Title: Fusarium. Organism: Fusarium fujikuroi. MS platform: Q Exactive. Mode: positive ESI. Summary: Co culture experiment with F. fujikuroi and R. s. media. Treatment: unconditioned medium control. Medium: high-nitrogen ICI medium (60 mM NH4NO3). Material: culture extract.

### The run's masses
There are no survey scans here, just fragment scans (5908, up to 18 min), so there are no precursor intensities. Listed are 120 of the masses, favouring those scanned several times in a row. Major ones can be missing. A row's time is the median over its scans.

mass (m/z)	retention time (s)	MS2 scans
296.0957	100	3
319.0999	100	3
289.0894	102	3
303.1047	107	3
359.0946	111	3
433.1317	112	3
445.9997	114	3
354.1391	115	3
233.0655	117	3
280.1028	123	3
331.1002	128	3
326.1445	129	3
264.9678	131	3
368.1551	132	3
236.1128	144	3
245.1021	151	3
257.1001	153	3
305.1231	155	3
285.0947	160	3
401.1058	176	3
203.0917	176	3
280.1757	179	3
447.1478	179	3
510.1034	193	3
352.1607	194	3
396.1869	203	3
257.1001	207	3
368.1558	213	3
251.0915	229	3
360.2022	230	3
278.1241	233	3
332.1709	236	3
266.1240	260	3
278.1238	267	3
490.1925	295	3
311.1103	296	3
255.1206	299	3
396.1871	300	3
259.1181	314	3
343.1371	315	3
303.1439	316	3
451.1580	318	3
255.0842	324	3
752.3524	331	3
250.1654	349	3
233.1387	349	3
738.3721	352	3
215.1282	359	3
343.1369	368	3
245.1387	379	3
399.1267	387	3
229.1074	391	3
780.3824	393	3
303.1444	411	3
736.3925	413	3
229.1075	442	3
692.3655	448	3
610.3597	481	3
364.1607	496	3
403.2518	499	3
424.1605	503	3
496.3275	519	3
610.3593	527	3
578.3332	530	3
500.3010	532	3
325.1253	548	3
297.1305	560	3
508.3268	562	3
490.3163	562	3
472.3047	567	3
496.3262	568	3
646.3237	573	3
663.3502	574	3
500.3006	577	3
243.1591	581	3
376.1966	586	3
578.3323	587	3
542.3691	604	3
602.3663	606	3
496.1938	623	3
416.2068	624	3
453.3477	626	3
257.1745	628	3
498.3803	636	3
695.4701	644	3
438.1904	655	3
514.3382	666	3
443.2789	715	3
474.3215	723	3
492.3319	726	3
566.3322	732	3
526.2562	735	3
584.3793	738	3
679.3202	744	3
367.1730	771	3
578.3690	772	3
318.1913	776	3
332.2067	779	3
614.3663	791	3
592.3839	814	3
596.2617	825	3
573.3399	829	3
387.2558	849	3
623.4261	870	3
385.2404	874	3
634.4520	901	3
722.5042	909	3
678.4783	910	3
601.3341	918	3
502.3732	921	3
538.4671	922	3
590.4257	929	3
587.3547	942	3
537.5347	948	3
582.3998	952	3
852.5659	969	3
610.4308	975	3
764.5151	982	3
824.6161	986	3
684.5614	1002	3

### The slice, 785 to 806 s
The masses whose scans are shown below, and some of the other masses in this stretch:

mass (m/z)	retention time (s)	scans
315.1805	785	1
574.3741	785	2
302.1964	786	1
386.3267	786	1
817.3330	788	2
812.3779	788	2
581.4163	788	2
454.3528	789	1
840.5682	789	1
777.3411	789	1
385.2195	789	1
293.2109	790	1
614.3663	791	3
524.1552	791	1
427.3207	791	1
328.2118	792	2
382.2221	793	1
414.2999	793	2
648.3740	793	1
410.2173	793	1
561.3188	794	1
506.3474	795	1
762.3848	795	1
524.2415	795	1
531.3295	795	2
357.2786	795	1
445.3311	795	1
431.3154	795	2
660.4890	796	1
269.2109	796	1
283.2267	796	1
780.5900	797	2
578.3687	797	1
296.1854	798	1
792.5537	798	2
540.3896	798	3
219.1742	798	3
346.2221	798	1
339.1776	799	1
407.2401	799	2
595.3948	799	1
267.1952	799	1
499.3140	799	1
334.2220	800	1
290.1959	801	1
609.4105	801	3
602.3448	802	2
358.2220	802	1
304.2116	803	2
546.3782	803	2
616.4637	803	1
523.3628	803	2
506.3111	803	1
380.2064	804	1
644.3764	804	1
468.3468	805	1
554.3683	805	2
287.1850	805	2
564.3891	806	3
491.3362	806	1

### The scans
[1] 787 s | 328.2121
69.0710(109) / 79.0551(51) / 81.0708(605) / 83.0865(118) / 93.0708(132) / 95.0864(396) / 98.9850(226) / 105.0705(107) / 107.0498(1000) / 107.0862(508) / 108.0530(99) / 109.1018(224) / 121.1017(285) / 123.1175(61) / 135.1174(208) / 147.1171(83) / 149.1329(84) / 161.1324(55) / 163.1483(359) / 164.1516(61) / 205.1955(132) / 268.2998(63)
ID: The ion is C17H30NO5+. Confidence 0.99.

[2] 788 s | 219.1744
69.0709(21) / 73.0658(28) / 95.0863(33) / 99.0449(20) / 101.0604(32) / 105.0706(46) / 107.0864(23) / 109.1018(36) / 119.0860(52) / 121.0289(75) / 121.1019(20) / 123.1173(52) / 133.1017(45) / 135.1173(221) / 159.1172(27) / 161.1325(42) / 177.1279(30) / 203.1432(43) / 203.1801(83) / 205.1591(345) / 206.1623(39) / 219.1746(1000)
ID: The ion is C15H23O+. Confidence 1.00.
Structure candidates for C15H24O2 [M+H-H2O]+, most likely first: 2,6-di-tert-butyl-4-methoxyphenol, COc1cc(C(C)(C)C)c(O)c(C(C)(C)C)c1 (0.12) | 3,5-Di-tert-butyl-4-hydroxybenzyl alcohol, CC(C)(C)c1cc(CO)cc(C(C)(C)C)c1O (0.10) | something else (0.78)

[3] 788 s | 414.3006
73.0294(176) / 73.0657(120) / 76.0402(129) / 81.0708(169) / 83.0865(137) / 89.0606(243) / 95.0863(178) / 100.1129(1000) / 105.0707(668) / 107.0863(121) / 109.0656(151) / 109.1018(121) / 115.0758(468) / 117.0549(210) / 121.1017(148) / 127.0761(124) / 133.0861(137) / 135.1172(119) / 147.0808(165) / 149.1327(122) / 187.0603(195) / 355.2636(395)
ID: The ion is C26H40NO3+. Confidence 1.00.

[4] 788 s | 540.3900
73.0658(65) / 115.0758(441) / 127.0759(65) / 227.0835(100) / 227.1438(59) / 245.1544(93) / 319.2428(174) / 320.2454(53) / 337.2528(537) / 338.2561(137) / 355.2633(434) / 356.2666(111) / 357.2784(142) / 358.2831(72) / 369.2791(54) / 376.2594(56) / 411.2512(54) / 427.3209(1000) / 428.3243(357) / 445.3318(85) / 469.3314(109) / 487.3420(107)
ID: C30H54NO7+; most likely C30H50O7 as [M+NH4]+. No structure assigned.

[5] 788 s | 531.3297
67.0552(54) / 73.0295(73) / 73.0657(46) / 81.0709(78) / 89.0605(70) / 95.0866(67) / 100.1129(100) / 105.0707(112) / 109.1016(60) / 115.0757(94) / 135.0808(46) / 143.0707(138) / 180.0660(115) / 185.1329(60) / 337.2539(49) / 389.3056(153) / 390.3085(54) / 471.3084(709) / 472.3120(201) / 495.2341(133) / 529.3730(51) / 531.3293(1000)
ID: C29H48NaO7+; most likely C29H48O7 as [M+Na]+. No structure assigned. Confidence 0.78.

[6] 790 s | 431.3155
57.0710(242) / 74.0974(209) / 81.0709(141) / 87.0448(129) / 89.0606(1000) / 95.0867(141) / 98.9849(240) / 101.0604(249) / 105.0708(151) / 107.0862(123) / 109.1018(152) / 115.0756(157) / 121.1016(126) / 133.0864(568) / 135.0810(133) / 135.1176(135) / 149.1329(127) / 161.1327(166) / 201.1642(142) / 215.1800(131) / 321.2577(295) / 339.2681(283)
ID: Best ion formula, uncertain: C27H43O4+. Confidence 0.79.

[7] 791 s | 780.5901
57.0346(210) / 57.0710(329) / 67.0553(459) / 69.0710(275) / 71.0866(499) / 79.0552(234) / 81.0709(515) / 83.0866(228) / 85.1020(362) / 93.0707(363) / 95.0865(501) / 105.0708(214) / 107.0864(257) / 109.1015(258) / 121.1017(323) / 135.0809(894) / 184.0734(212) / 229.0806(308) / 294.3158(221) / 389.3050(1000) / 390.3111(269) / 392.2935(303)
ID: The ion is C45H83NO7P+. Confidence 0.99.

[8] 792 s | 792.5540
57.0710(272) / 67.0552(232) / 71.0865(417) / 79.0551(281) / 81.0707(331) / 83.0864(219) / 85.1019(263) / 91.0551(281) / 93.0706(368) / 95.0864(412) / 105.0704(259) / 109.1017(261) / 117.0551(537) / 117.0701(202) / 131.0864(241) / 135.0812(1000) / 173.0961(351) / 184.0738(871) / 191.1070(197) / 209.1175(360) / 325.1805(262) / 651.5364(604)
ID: The ion is C45H79NO8P+. Confidence 0.93. Class: Glycerophospholipids.

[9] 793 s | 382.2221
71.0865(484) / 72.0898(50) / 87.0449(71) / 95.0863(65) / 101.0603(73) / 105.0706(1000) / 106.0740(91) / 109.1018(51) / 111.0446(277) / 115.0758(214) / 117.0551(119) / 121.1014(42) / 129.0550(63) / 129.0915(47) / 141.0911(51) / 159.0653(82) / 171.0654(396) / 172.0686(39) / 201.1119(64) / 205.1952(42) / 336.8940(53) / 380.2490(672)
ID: C20H32NO6+; most likely C20H28O6 as [M+NH4]+. No structure assigned. Confidence 0.95.

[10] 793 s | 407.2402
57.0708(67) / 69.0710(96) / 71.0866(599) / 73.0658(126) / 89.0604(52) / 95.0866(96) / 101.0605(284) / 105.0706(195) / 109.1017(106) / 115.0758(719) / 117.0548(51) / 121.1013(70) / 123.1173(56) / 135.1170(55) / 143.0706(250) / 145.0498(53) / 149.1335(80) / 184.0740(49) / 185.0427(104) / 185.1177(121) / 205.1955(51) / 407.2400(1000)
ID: C21H36NaO6+; most likely C21H36O6 as [M+Na]+. No structure assigned. Confidence 0.95.

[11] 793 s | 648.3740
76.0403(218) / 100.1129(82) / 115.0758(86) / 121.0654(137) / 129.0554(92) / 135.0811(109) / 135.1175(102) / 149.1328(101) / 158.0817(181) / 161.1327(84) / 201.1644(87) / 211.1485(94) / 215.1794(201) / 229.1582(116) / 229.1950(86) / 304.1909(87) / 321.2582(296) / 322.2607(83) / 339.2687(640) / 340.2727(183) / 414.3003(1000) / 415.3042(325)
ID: Small ions: 149.1328 C11H17+, 135.1175 C10H15+, 135.0811 C9H11O+, 121.0654 C8H9O+, 76.0403 C2H6NO2+.

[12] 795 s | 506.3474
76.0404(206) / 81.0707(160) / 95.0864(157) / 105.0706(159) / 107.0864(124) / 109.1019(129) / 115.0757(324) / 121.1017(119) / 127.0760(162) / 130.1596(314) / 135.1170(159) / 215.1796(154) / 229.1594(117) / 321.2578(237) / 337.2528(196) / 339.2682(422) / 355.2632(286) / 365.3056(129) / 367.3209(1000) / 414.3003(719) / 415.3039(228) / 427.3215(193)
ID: C29H48NO6+; most likely C29H47NO6 as [M+H]+. No structure assigned. Confidence 0.95. Class: Steroids and steroid derivatives.
Structure candidates for C29H47NO6 [M+H]+, most likely first: CCC(=O)OC1CC2C(CCC3CC(O)CCC32C)C2CCC(C(C)CCC(=O)NCC(=O)O)C12C (0.08) | CCC(=O)OC1CCC2(C)C(CCC3C2CC(O)C2(C)C(C(C)CCC(=O)NCC(=O)O)CCC32)C1 (in silico) (0.08) | something else (0.84)

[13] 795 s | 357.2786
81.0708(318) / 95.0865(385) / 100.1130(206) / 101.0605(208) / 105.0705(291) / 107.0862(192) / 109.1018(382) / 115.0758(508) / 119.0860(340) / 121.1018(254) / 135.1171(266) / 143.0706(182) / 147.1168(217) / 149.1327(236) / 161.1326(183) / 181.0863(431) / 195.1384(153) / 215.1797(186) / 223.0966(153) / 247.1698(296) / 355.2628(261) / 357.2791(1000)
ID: The ion is C24H37O2+. May be an in-source fragment. Confidence 1.00.

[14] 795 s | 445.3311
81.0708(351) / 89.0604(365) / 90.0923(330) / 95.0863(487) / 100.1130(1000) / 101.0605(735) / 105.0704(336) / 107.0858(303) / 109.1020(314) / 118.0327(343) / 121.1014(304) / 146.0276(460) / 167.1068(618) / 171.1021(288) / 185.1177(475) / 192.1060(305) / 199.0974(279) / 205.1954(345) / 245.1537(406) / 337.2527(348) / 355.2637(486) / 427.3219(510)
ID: Neutral losses: H2O to 427.3219. The ion is C28H45O4+. Confidence 0.91.
Structure candidates, most likely first: Hippuristanol, CC1CC2(OC3CC4C5CCC6CC(O)CCC6(C)C5C(O)CC4(C)C3C2(C)O)OC1(C)C as [M+H-H2O]+ (0.09) | CC(C)C(C)C=CC(C)C1CCC2C3=CC(O)C45CC(O)CCC4(C)C3(CCC21C)OO5 as [M+H]+ (0.07) | 3beta,5alpha,9alpha-trihydroxyergosta-7,22-dien-6-one, CC(C)C(C)C=CC(C)C1CCC2C3=CC(=O)C4(O)CC(O)CCC4(C)C3(O)CCC21C as [M+H]+ (0.04) | something else (0.80)

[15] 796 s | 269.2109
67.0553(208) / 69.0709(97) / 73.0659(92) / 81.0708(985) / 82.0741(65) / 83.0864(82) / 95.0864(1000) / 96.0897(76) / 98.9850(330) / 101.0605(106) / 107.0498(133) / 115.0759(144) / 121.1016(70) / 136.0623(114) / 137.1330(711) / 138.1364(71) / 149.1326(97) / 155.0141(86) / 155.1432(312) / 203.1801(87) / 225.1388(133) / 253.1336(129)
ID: The ion is C16H29O3+. Confidence 0.99.

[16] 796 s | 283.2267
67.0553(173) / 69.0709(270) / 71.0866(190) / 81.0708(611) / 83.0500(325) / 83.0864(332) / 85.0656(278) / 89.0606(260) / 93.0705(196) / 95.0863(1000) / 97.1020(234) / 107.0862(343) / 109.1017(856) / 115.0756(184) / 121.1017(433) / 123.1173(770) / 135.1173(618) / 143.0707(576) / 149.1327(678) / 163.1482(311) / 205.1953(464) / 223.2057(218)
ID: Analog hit: FA 16:1 | [M+H-H2O]+ | delta +46.0055 | +CH2O2. That gives C17H31O3+. Treat the relationship as a lead only.

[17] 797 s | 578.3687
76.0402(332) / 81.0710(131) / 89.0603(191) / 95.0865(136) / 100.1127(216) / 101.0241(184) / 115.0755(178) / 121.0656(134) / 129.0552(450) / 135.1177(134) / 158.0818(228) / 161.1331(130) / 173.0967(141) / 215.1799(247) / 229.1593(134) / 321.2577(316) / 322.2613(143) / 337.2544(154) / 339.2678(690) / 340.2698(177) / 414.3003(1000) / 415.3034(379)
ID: C32H52NO8+; most likely C32H51NO8 as [M+H]+. No structure assigned. Confidence 0.95.

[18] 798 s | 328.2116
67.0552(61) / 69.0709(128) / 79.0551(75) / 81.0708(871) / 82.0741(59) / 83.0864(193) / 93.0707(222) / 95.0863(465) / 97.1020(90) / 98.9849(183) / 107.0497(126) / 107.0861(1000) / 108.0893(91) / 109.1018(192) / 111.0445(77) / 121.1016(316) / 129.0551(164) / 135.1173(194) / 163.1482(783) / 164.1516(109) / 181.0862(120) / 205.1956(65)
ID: The ion is C17H30NO5+. Confidence 0.99.

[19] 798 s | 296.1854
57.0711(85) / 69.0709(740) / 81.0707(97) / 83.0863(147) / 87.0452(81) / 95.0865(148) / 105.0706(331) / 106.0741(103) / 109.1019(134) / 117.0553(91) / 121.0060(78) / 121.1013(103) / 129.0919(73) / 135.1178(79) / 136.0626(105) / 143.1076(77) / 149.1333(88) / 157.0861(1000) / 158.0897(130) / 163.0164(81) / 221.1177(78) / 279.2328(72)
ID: C16H26NO4+; most likely C16H22O4 as [M+NH4]+. No structure assigned. Confidence 0.94.

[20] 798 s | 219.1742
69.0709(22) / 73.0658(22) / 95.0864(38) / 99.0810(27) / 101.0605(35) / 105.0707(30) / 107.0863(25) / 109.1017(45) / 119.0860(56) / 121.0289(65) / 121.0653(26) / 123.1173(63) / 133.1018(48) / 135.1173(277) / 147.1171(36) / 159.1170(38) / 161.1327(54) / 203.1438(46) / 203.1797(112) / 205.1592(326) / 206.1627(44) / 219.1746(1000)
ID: The ion is C15H23O+. Confidence 1.00.
Structure candidates for C15H24O2 [M+H-H2O]+, most likely first: 2,6-di-tert-butyl-4-methoxyphenol, COc1cc(C(C)(C)C)c(O)c(C(C)(C)C)c1 (0.12) | 3,5-Di-tert-butyl-4-hydroxybenzyl alcohol, CC(C)(C)c1cc(CO)cc(C(C)(C)C)c1O (0.10) | something else (0.78)

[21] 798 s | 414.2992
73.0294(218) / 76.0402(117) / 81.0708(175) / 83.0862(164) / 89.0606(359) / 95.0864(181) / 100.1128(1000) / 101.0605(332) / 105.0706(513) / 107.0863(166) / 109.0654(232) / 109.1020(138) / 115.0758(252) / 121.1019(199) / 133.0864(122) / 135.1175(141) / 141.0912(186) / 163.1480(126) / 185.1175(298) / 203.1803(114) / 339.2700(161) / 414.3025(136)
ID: The ion is C26H40NO3+. Confidence 1.00.

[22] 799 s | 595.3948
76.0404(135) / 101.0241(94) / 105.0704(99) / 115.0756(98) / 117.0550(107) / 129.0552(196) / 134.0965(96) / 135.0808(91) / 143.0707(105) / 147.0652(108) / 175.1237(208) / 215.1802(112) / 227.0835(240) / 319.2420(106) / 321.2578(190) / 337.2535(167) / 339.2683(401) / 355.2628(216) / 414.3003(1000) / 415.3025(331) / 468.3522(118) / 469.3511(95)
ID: Appears at about the same time as scan 17, and the two masses fit one molecule, C32H51NO8, as [M+H]+ there and [M+NH4]+ here. That would make the ion C32H55N2O8+.

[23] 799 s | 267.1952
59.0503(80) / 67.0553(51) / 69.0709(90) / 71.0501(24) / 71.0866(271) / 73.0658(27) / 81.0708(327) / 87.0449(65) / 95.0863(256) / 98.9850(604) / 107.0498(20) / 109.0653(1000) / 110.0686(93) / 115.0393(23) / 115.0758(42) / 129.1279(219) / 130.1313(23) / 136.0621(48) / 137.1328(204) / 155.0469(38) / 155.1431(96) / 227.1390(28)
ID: C16H27O3+; most likely C16H26O3 as [M+H]+. No structure assigned. Confidence 0.77.

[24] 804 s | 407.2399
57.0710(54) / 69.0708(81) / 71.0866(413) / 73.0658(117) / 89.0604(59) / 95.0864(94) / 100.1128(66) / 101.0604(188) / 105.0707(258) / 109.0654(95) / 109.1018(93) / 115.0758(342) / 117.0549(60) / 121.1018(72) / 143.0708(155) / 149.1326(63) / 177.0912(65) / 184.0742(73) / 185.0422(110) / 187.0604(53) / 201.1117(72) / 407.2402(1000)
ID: C21H36NaO6+; most likely C21H36O6 as [M+Na]+. No structure assigned. Confidence 0.95.

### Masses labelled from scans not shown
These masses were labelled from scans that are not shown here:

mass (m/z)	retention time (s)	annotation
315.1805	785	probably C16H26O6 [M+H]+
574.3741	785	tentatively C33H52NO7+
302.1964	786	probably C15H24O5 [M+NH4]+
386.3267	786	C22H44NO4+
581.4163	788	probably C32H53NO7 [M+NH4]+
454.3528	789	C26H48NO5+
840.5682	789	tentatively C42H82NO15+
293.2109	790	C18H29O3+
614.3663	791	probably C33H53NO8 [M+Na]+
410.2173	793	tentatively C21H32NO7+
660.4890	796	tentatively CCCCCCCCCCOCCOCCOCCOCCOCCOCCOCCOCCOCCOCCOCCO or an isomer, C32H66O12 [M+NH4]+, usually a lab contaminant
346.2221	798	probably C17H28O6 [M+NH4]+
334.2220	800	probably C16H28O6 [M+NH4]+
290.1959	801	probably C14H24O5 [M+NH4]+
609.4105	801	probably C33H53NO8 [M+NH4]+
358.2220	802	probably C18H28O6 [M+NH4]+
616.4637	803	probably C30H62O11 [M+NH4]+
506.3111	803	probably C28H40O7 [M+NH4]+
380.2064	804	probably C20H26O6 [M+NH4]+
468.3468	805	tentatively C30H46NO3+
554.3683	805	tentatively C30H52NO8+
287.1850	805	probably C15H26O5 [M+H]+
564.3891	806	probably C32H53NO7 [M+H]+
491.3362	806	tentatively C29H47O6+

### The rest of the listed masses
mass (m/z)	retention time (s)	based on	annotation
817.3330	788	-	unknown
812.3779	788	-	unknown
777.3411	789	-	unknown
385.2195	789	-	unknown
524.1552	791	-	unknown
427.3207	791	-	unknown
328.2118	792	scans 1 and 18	C17H30NO5+
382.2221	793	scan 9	probably C20H28O6 [M+NH4]+
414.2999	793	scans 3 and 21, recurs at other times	C26H40NO3+ (perhaps background, or a peak's tail)
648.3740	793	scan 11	unknown
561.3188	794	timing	probably [M+K]+ of the molecule that gives 540.3896 (C30H50O7)
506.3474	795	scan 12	probably C29H47NO6 [M+H]+
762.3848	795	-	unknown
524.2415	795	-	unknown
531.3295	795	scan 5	probably C29H48O7 [M+Na]+
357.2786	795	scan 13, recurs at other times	C24H37O2+ (perhaps background, or a peak's tail)
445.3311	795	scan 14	C28H45O4+
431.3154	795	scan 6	tentatively C27H43O4+
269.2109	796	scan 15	C16H29O3+
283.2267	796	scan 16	C17H31O3+
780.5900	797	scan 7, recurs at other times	C45H83NO7P+ (perhaps background, or a peak's tail)
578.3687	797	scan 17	probably C32H51NO8 [M+H]+
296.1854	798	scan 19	probably C16H22O4 [M+NH4]+
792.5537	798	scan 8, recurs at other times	C45H79NO8P+ (perhaps background, or a peak's tail)
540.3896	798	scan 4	probably C30H50O7 [M+NH4]+
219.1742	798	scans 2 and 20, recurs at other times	C15H23O+ (perhaps background, or a peak's tail)
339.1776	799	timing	probably [M+Na]+ of the molecule that gives 334.2220 (C16H28O6)
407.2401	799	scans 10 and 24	probably C21H36O6 [M+Na]+
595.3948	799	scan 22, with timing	probably [M+NH4]+ of the molecule that gives 578.3687 (C32H51NO8)
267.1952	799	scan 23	probably C16H26O3 [M+H]+
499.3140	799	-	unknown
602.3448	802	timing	probably [M+K]+ of the molecule that gives 564.3891 (C32H53NO7)
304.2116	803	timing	probably [M+NH4]+ of the molecule that gives 287.1850 (C15H26O5)
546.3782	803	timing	probably [M+H-H2O]+ of the molecule that gives 564.3891 (C32H53NO7)
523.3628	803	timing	probably [M+H]+ of the molecule that gives 540.3896 (C30H50O7)
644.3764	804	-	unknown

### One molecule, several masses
- At 797 s, 2 masses probably come from one molecule, C32H51NO8: 578.3687 [M+H]+ and 595.3948 [M+NH4]+.
- At 798 s, 3 masses probably come from one molecule, C30H50O7: 540.3896 [M+NH4]+, 523.3628 [M+H]+ and 561.3188 [M+K]+.
- At 800 s, 2 masses probably come from one molecule, C16H28O6: 334.2220 [M+NH4]+ and 339.1776 [M+Na]+.
- At 805 s, 2 masses probably come from one molecule, C15H26O5: 287.1850 [M+H]+ and 304.2116 [M+NH4]+.
- At 806 s, 3 masses probably come from one molecule, C32H53NO7: 564.3891 [M+H]+, 602.3448 [M+K]+ and 546.3782 [M+H-H2O]+.